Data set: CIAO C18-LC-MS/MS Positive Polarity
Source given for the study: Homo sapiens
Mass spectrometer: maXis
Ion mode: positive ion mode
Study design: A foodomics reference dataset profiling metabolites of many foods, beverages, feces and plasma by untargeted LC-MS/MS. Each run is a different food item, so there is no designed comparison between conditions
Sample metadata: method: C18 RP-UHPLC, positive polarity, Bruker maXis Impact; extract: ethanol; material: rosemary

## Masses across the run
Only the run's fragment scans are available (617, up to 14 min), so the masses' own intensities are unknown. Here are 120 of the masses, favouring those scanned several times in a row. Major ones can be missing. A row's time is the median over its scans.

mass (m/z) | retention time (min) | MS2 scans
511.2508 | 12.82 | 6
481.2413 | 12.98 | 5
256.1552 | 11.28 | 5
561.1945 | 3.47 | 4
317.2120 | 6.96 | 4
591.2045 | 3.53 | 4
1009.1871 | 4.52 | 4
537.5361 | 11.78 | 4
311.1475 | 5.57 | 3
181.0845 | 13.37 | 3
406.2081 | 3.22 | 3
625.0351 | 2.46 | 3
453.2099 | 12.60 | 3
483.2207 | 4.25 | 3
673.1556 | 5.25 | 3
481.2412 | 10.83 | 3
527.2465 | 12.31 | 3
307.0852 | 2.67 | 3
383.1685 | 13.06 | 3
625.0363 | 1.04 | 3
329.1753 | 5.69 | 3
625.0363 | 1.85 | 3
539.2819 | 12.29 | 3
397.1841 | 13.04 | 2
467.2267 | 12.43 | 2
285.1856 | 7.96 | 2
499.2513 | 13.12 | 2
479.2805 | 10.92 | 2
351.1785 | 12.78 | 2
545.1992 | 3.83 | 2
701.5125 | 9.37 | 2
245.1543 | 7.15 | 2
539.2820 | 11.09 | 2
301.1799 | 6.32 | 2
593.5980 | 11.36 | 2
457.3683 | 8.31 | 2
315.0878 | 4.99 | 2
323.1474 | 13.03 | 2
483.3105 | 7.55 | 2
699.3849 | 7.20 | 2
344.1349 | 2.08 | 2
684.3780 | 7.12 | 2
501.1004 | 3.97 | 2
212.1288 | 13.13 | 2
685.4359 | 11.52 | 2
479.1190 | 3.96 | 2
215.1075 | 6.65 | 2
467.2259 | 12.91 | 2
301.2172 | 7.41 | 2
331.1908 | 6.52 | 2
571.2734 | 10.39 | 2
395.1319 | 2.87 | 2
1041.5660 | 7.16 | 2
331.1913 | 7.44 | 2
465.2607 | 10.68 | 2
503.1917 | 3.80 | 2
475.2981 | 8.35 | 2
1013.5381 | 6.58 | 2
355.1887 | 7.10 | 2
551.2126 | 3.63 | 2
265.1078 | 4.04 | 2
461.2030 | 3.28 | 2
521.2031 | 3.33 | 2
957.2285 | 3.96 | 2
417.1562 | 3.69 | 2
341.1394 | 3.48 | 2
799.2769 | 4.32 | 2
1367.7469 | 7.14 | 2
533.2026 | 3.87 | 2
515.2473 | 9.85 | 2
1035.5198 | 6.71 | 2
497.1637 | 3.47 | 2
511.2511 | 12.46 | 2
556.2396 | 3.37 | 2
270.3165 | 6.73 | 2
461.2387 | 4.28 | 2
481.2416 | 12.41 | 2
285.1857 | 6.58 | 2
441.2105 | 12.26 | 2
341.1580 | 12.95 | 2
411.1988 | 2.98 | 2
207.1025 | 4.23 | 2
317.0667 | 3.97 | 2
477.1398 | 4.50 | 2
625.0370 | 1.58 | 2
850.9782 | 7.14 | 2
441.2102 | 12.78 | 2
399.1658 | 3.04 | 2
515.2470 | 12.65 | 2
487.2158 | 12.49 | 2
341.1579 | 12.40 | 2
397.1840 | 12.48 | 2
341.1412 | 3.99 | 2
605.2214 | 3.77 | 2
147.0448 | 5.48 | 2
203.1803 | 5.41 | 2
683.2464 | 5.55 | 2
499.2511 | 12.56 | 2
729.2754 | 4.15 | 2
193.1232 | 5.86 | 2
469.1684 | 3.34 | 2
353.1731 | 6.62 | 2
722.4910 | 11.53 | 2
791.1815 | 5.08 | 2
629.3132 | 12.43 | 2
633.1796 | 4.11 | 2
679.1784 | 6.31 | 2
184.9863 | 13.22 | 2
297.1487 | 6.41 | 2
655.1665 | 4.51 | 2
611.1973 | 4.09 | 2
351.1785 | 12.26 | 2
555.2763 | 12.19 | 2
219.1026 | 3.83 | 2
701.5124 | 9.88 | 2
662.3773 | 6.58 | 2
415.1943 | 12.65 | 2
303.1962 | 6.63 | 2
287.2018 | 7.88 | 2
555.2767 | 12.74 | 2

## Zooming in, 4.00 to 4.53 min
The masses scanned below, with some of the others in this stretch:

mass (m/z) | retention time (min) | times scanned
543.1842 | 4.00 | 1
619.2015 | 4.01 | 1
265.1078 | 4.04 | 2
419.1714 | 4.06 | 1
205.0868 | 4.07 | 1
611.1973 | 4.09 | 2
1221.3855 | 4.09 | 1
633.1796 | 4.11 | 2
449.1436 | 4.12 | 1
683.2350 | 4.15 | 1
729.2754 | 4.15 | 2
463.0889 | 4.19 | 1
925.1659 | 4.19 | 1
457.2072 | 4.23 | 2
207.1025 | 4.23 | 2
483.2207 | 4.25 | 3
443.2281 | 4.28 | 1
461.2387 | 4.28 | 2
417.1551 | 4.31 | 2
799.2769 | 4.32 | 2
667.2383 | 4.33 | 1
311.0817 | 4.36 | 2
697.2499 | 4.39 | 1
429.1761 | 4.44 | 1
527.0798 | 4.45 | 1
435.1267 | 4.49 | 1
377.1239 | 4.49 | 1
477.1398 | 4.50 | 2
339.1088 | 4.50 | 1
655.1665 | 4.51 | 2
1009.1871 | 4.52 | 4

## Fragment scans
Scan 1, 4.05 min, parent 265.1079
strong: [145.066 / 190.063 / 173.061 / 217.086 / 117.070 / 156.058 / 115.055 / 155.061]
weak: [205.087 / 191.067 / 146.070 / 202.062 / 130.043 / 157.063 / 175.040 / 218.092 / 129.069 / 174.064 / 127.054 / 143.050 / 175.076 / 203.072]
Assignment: Composition C14H17O5+; not identified further.
Ranked candidates: COC(=O)C=CC=Cc1cc(OC)c(O)c(OC)c1 as [M+H]+ 0.06; COc1cc(C2OCC3C(O)OCC23)cc(OC)c1O as [M+H-H2O]+ 0.05; something else 0.89
Peaks: 115.055: C9H7+; 117.070: C9H9+; 127.054: C10H7+; 143.050: C10H7O+; 145.066: C10H9O+; 156.058: C11H8O+•; 173.061: C11H9O2+ (loss of C3H8O3); 175.040: C10H7O3+ (loss of C4H10O2); 175.076: C11H11O2+ (loss of C3H6O3); 190.063: C11H10O3+•; 203.072: C12H11O3+ (loss of C2H6O2); 205.087: C12H13O3+ (loss of C2H4O2); 217.086: C13H13O3+ (loss of CH4O2)

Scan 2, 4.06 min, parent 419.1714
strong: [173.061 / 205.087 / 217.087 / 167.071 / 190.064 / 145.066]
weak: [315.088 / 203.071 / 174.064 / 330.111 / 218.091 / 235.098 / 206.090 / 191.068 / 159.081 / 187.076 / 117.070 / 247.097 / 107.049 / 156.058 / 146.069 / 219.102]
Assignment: C22H26O8, seen as [M+H]+. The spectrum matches syringaresinol, c1(C2OCC3C(c4cc(OC)c(O)c(OC)c4)OCC23)cc(OC)c(O)c(OC)c1 (MSI level 2).
Peaks: 117.070: C9H9+; 145.066: C10H9O+; 159.081: C11H11O+; 167.071: C9H11O3+; 173.061: C11H9O2+; 187.076: C12H11O2+; 190.064: C11H10O3+•; 203.071: C12H11O3+; 205.087: C12H13O3+; 217.087: C13H13O3+; 235.098: C13H15O4+; 315.088: C17H15O6+; 330.111: C18H18O6+•

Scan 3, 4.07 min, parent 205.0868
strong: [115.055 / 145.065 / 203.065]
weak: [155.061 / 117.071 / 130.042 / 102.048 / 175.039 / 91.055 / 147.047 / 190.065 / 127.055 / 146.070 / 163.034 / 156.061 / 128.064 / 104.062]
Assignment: Composition C12H13O3+; not identified further.
Peaks: 91.055: C7H7+; 102.048: C8H6+•; 115.055: C9H7+ (loss of C3H6O3); 117.071: C9H9+ (loss of C3H4O3); 127.055: C10H7+ (loss of C2H6O3); 130.042: C9H6O+•; 145.065: C10H9O+ (loss of C2H4O2); 190.065: C11H10O3+•

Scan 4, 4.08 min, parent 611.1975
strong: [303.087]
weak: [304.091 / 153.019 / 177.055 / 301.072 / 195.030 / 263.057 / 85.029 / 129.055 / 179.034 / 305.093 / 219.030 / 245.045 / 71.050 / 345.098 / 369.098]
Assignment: [M+H]+ of C28H34O15; a weak lead is Hesperidin, COc1ccc(C2CC(=O)c3c(O)cc(OC4OC(COC5OC(C)C(O)C(O)C5O)C(O)C(O)C4O)cc3O2)cc1O or something close to it.
Peaks: 85.029: C4H5O2+; 129.055: C6H9O3+; 153.019: C7H5O4+; 177.055: C10H9O3+; 195.030: C9H7O5+; 263.057: C13H11O6+; 301.072: C16H13O6+; 303.087: C16H15O6+

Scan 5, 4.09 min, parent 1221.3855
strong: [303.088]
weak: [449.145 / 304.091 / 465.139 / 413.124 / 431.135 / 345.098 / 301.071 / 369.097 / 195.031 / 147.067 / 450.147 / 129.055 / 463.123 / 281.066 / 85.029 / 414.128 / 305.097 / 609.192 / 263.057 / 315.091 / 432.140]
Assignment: Composition C56H69O30+; not identified further. Class: Flavonoids.
Ranked candidates for C28H34O15 [2M+H]+: Hesperidin, COc1ccc(C2CC(=O)c3c(O)cc(OC4OC(COC5OC(C)C(O)C(O)C5O)C(O)C(O)C4O)cc3O2)cc1O 0.24; Neohesperidin, COc1ccc(C2CC(=O)c3c(O)cc(OC4OC(CO)C(O)C(O)C4OC4OC(C)C(O)C(O)C4O)cc3O2)cc1O 0.15; something else 0.61
Peaks: 129.055: C6H9O3+; 147.067: C6H11O4+; 195.031: C9H7O5+; 281.066: C13H13O7+; 301.071: C16H13O6+; 303.088: C16H15O6+; 345.098: C18H17O7+; 369.097: C20H17O7+; 413.124: C22H21O8+; 431.135: C22H23O9+; 449.145: C22H25O10+; 463.123: C29H19O6+; 465.139: C22H25O11+

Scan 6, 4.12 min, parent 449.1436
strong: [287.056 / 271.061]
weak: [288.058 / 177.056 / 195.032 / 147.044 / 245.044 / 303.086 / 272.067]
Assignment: Likely formula C22H24O10 ([M+H]+, ion C22H25O10+).
Peaks: 177.056: C10H9O3+; 271.061: C15H11O5+; 287.056: C15H11O6+

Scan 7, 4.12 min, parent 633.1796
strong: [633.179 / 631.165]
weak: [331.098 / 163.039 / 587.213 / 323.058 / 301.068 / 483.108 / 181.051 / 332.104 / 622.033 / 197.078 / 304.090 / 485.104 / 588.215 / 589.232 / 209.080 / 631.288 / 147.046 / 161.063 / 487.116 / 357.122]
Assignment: Appears at about the same time as scan 4, and together they fit one molecule, C28H34O15, as [M+H]+ there and [M+Na]+ here. That would make the ion C28H34NaO15+.

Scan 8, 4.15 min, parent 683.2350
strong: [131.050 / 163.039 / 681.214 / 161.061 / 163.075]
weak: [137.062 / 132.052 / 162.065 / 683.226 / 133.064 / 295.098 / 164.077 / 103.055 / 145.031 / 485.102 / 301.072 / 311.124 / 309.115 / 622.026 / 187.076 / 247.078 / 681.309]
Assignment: Likely formula C35H38O14 ([M+H]+, ion C35H39O14+).
Peaks: 103.055: C8H7+; 131.050: C9H7O+; 161.061: C10H9O2+; 163.039: C9H7O3+; 163.075: C10H11O2+; 187.076: C12H11O2+; 247.078: C17H11O2+; 295.098: C18H15O4+; 301.072: C16H13O6+; 309.115: C19H17O4+

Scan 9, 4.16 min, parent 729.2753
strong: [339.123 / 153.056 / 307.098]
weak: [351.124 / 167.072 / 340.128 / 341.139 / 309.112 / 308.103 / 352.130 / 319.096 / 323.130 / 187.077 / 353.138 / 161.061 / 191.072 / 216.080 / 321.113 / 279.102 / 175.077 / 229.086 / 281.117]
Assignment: Composition C37H45O15+; not identified further.
Peaks: 153.056: C8H9O3+; 161.061: C10H9O2+; 167.072: C9H11O3+; 175.077: C11H11O2+; 187.077: C12H11O2+; 191.072: C11H11O3+; 229.086: C14H13O3+; 279.102: C18H15O3+; 281.117: C18H17O3+; 307.098: C19H15O4+; 309.112: C19H17O4+; 321.113: C20H17O4+; 323.130: C20H19O4+; 339.123: C20H19O5+; 341.139: C20H21O5+; 351.124: C21H19O5+; 353.138: C21H21O5+

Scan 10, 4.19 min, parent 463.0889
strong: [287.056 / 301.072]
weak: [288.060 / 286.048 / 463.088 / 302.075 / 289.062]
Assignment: Composition C21H19O12+; not identified further.
Ranked candidates: O=C(O)C1OC(Oc2cc3c(O)cc(O)cc3[o+]c2-c2ccc(O)c(O)c2)C(O)C(O)C1O as [M]+ 0.10; O=C(O)C1OC(Oc2cc(O)c3cc(O)c(-c4ccc(O)c(O)c4)[o+]c3c2)C(O)C(O)C1O as [M]+ 0.05; Luteolin 7-glucuronide, O=C(O)C1OC(Oc2cc(O)c3c(=O)cc(-c4ccc(O)c(O)c4)oc3c2)C(O)C(O)C1O as [M+H]+ 0.04; something else 0.81
Peaks: 287.056: C15H11O6+; 301.072: C16H13O6+; 463.088: C21H19O12+ (precursor)

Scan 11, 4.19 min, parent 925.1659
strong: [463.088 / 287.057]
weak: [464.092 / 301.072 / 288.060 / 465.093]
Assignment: Composition C42H37O24+; not identified further.
Peaks: 287.057: C15H11O6+; 301.072: C16H13O6+; 463.088: C21H19O12+

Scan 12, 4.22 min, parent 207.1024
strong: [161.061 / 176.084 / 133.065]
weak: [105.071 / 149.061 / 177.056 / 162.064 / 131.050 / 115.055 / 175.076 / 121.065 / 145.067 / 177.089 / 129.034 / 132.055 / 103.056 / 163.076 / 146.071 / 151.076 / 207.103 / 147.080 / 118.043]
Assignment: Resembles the [M+H-H2O]+ spectrum of 3,4,5-Trimethoxycinnamic acid (COc1cc(C=CC(=O)O)cc(OC)c1OC, m/z 221.0808); the precursor differs by +H2 -O. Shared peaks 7, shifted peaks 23. Ion formula C12H15O3+. The link is tentative.
Peaks: 105.071: C8H9+; 115.055: C9H7+ (loss of C3H8O3); 121.065: C8H9O+ (loss of C4H6O2); 129.034: C9H5O+; 131.050: C9H7O+ (loss of C3H8O2); 133.065: C9H9O+ (loss of C3H6O2); 149.061: C9H9O2+ (loss of C3H6O); 161.061: C10H9O2+ (loss of C2H6O); 163.076: C10H11O2+ (loss of C2H4O); 175.076: C11H11O2+ (loss of CH4O); 176.084: C11H12O2+•; 177.056: C10H9O3+ (loss of C2H6); 207.103: C12H15O3+ (precursor)

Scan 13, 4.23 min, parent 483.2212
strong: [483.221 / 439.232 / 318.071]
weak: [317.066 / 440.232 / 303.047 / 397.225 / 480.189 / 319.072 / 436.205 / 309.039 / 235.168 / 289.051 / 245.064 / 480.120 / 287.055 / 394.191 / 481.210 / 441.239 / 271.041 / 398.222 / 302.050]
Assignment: Composition C22H36NaO10+; not identified further. This scan alone may not settle the call.

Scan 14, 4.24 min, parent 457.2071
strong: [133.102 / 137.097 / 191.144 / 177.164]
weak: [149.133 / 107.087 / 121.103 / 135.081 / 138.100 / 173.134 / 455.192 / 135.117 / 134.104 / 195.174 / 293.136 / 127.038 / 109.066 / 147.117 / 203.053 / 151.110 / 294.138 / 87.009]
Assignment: Likely formula C22H32O10 ([M+H]+, ion C22H33O10+).
Ranked candidates for C22H32O10 [M+H]+: CC1=CC(=O)CC(C)(C)C1C=CC(C)OC1OC(COC(=O)CC(=O)O)C(O)C(O)C1O (in silico) 0.21; something else 0.79
Peaks: 87.009: C3H3O3+; 107.087: C8H11+; 109.066: C7H9O+; 121.103: C9H13+; 133.102: C10H13+; 135.081: C9H11O+; 135.117: C10H15+; 137.097: C9H13O+; 147.117: C11H15+; 149.133: C11H17+; 173.134: C13H17+; 177.164: C13H21+; 191.144: C13H19O+

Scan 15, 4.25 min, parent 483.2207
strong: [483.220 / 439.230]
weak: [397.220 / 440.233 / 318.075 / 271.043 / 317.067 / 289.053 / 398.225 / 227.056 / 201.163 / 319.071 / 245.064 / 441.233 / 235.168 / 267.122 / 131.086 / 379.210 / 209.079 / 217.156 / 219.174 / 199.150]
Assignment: Likely formula C22H36O10 ([M+Na]+, ion C22H36NaO10+). This scan alone may not settle the call.
Peaks: 131.086: C10H11+; 199.150: C15H19+; 209.079: C9H14NaO4+; 219.174: C13H24NaO+; 227.056: C10H11O6+; 235.168: C13H24NaO2+; 245.064: C8H14NaO7+; 267.122: C12H20NaO5+; 271.043: C9H12NaO8+; 289.053: C9H14NaO9+; 379.210: C19H32NaO6+; 397.220: C19H34NaO7+ (loss of C3H2O3); 439.230: C21H36NaO8+ (loss of CO2); 483.220: C22H36NaO10+ (precursor)

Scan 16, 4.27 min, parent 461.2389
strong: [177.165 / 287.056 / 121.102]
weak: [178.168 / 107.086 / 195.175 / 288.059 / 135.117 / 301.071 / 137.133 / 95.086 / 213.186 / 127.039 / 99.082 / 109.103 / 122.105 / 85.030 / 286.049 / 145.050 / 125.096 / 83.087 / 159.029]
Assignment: Appears at about the same time as scan 15, and together they fit one molecule, C22H36O10, as [M+Na]+ there and [M+H]+ here. So this ion is probably C22H37O10+.
Peaks: 95.086: C7H11+; 107.086: C8H11+; 121.102: C9H13+; 127.039: C6H7O3+; 135.117: C10H15+; 137.133: C10H17+; 177.165: C13H21+; 195.175: C13H23O+; 213.186: C13H25O2+

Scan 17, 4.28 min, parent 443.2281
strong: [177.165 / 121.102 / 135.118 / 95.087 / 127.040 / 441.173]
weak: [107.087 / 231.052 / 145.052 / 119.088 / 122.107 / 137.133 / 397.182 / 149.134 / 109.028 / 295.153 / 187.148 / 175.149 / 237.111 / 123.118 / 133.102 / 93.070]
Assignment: Composition C22H35O9+; not identified further. This ion alone may not settle the call.
Peaks: 93.070: C7H9+; 107.087: C8H11+; 109.028: C6H5O2+; 121.102: C9H13+; 123.118: C9H15+; 127.040: C6H7O3+; 133.102: C10H13+; 135.118: C10H15+; 137.133: C10H17+; 149.134: C11H17+; 175.149: C13H19+; 177.165: C13H21+; 231.052: C9H11O7+

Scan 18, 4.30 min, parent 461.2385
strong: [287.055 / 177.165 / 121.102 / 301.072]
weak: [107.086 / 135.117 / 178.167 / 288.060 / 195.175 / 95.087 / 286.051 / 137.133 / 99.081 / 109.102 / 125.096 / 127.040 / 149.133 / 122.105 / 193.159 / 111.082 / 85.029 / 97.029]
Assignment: Appears at about the same time as scan 15, and the two masses fit one molecule, C22H36O10, as [M+Na]+ there and [M+H]+ here. So this ion is probably C22H37O10+.

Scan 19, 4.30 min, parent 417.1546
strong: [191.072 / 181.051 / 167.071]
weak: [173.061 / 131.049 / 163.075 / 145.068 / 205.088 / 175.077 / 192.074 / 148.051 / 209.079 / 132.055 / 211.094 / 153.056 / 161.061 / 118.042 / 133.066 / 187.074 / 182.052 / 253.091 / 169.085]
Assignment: Ion formula probably C22H25O8+.
Peaks: 133.066: C9H9O+; 153.056: C8H9O3+; 161.061: C10H9O2+; 167.071: C9H11O3+; 173.061: C11H9O2+; 175.077: C11H11O2+; 181.051: C9H9O4+; 191.072: C11H11O3+; 205.088: C12H13O3+

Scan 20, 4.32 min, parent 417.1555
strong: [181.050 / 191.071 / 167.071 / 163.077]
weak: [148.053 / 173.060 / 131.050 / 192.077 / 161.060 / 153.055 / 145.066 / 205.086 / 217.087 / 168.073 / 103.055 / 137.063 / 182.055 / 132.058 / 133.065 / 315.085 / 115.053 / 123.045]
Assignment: Ion formula probably C22H25O8+.
Peaks: 103.055: C8H7+; 131.050: C9H7O+; 133.065: C9H9O+; 145.066: C10H9O+; 148.053: C9H8O2+•; 153.055: C8H9O3+; 161.060: C10H9O2+; 163.077: C10H11O2+; 167.071: C9H11O3+; 173.060: C11H9O2+; 181.050: C9H9O4+; 191.071: C11H11O3+; 205.086: C12H13O3+; 217.087: C13H13O3+

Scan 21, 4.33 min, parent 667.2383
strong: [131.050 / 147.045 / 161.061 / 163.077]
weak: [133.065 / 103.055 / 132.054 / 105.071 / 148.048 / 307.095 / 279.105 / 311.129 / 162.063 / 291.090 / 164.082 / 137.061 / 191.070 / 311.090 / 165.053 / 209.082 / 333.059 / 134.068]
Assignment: Composition C35H39O13+; not identified further.
Peaks: 103.055: C8H7+; 105.071: C8H9+; 131.050: C9H7O+; 133.065: C9H9O+; 147.045: C9H7O2+; 161.061: C10H9O2+; 163.077: C10H11O2+; 279.105: C18H15O3+; 311.129: C19H19O4+

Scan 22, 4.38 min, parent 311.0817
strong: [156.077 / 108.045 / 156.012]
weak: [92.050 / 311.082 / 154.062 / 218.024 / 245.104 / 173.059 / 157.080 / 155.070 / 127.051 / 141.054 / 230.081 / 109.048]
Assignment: [M+H]+ of C12H14N4O4S, probably Sulfadimethoxine, COc1cc(NS(=O)(=O)c2ccc(N)cc2)nc(OC)n1. Class: Benzene and substituted derivatives.
Ranked candidates for C12H14N4O4S [M+H]+: Sulfadimethoxine, COc1cc(NS(=O)(=O)c2ccc(N)cc2)nc(OC)n1 0.79; sulphamoprine, COc1cc(OC)nc(NS(=O)(=O)c2ccc(N)cc2)n1 0.09; Sulfadoxine, COc1ncnc(NS(=O)(=O)c2ccc(N)cc2)c1OC 0.05; something else 0.07
Peaks: 92.050: C6H6N+ (piece *c1ccc(N)cc1); 108.045: C6H6NO+; 127.051: C5H7N2O2+; 141.054: C7H9O3+; 154.062: C6H8N3O2+ (piece *Nc1cc(OC)nc(OC)n1); 156.012: C6H6NO2S+ (piece *S(=O)(=O)c1ccc(N)cc1); 156.077: C6H10N3O2+ (piece *Nc1cc(OC)nc(OC)n1); 218.024: C6H8N3O4S+ (piece *S(=O)(=O)Nc1cc(OC)nc(OC)n1); 245.104: C12H13N4O2+ (loss of H2O2S); 311.082: C12H15N4O4S+ (precursor)

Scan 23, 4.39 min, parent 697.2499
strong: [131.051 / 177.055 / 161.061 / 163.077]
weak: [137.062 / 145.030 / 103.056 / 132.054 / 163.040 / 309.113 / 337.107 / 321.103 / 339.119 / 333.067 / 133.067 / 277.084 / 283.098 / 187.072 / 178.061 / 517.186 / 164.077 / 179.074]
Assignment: Composition C36H41O14+; not identified further.
Peaks: 131.051: C9H7O+; 145.030: C9H5O2+; 161.061: C10H9O2+; 163.040: C9H7O3+; 163.077: C10H11O2+; 177.055: C10H9O3+; 283.098: C17H15O4+; 309.113: C19H17O4+; 321.103: C9H21O12+; 333.067: C9H17O13+; 337.107: C20H17O5+; 339.119: C27H15+; 517.186: C30H29O8+

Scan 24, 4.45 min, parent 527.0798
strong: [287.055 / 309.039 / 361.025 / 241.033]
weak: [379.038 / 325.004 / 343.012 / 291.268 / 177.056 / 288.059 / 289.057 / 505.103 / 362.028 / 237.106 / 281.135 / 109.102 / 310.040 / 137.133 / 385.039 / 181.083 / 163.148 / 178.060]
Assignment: Likely formula C23H20O13 ([M+Na]+, ion C23H20NaO13+).
Peaks: 109.102: C8H13+; 177.056: C10H9O3+; 241.033: C8H10NaO7+; 309.039: C15H10NaO6+; 385.039: C13H14NaO12+

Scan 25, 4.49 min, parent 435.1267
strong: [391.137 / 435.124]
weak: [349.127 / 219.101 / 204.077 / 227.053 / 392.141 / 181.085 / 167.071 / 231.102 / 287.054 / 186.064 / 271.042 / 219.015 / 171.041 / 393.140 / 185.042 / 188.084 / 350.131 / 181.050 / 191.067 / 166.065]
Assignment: Neutral losses: CO2 to 391.137, C3H2O3 to 349.127. By mass alone: 171.041 C6H7N2O4+. Candidate ion formulas, none certain: C17H19N6O8+, score 0.10. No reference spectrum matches.

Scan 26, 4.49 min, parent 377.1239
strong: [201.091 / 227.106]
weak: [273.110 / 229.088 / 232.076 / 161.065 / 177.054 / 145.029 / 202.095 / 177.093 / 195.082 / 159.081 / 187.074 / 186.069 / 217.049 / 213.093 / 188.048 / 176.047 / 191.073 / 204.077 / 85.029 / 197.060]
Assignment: Likely formula C19H20O8 ([M+H]+, ion C19H21O8+).
Peaks: 85.029: C4H5O2+; 145.029: C9H5O2+; 159.081: C11H11O+; 191.073: C11H11O3+; 195.082: C14H11O+; 197.060: C13H9O2+; 201.091: C13H13O2+; 213.093: C14H13O2+; 229.088: C14H13O3+; 232.076: C13H12O4+•

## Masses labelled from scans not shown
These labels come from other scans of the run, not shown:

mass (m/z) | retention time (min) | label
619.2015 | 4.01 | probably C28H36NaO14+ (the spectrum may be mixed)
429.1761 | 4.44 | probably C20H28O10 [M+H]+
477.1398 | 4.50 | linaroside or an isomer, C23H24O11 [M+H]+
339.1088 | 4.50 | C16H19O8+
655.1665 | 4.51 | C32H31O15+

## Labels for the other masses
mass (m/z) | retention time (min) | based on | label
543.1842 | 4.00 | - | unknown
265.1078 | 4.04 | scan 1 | C14H17O5+
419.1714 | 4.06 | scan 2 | putatively syringaresinol, C22H26O8 [M+H]+
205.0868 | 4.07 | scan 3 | C12H13O3+
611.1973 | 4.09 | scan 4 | tentatively Hesperidin or an isomer, C28H34O15 [M+H]+
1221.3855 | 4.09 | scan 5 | C56H69O30+
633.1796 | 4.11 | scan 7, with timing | probably [M+Na]+ of the molecule that gives 611.1973 (tentatively Hesperidin or an isomer)
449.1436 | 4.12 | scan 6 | probably C22H24O10 [M+H]+
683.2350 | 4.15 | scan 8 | probably C35H38O14 [M+H]+
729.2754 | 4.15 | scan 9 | C37H45O15+
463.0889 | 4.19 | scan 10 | C21H19O12+
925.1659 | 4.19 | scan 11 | C42H37O24+
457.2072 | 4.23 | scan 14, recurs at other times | probably C22H32O10 [M+H]+ (perhaps background, or a peak's tail)
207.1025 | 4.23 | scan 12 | C12H15O3+
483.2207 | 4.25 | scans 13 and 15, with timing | probably [M+Na]+ of the molecule that gives 461.2387 (C22H36O10)
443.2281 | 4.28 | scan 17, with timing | probably [M+H-H2O]+ of the molecule that gives 461.2387 (C22H36O10)
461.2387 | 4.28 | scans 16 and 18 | probably C22H36O10 [M+H]+
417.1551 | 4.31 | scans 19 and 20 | tentatively C22H25O8+
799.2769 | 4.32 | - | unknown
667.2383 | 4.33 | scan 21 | C35H39O13+
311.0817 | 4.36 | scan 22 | likely Sulfadimethoxine, C12H14N4O4S [M+H]+, often an added standard
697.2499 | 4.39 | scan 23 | C36H41O14+
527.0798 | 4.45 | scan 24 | probably C23H20O13 [M+Na]+
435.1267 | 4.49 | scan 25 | unknown
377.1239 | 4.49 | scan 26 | probably C19H20O8 [M+H]+
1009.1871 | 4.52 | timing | probably [2M+H]+ of the molecule that gives 527.0798 (C23H20O13)

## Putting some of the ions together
- At 4.09 min, 2 masses probably come from one molecule, tentatively Hesperidin or an isomer (C28H34O15): 611.1973 [M+H]+ and 633.1796 [M+Na]+.
- At 4.28 min, 3 masses probably come from one molecule, C22H36O10: 461.2387 [M+H]+, 483.2207 [M+Na]+ and 443.2281 [M+H-H2O]+.
- At 4.45 min, 2 masses probably come from one molecule, C23H20O13: 527.0798 [M+Na]+ and 1009.1871 [2M+H]+.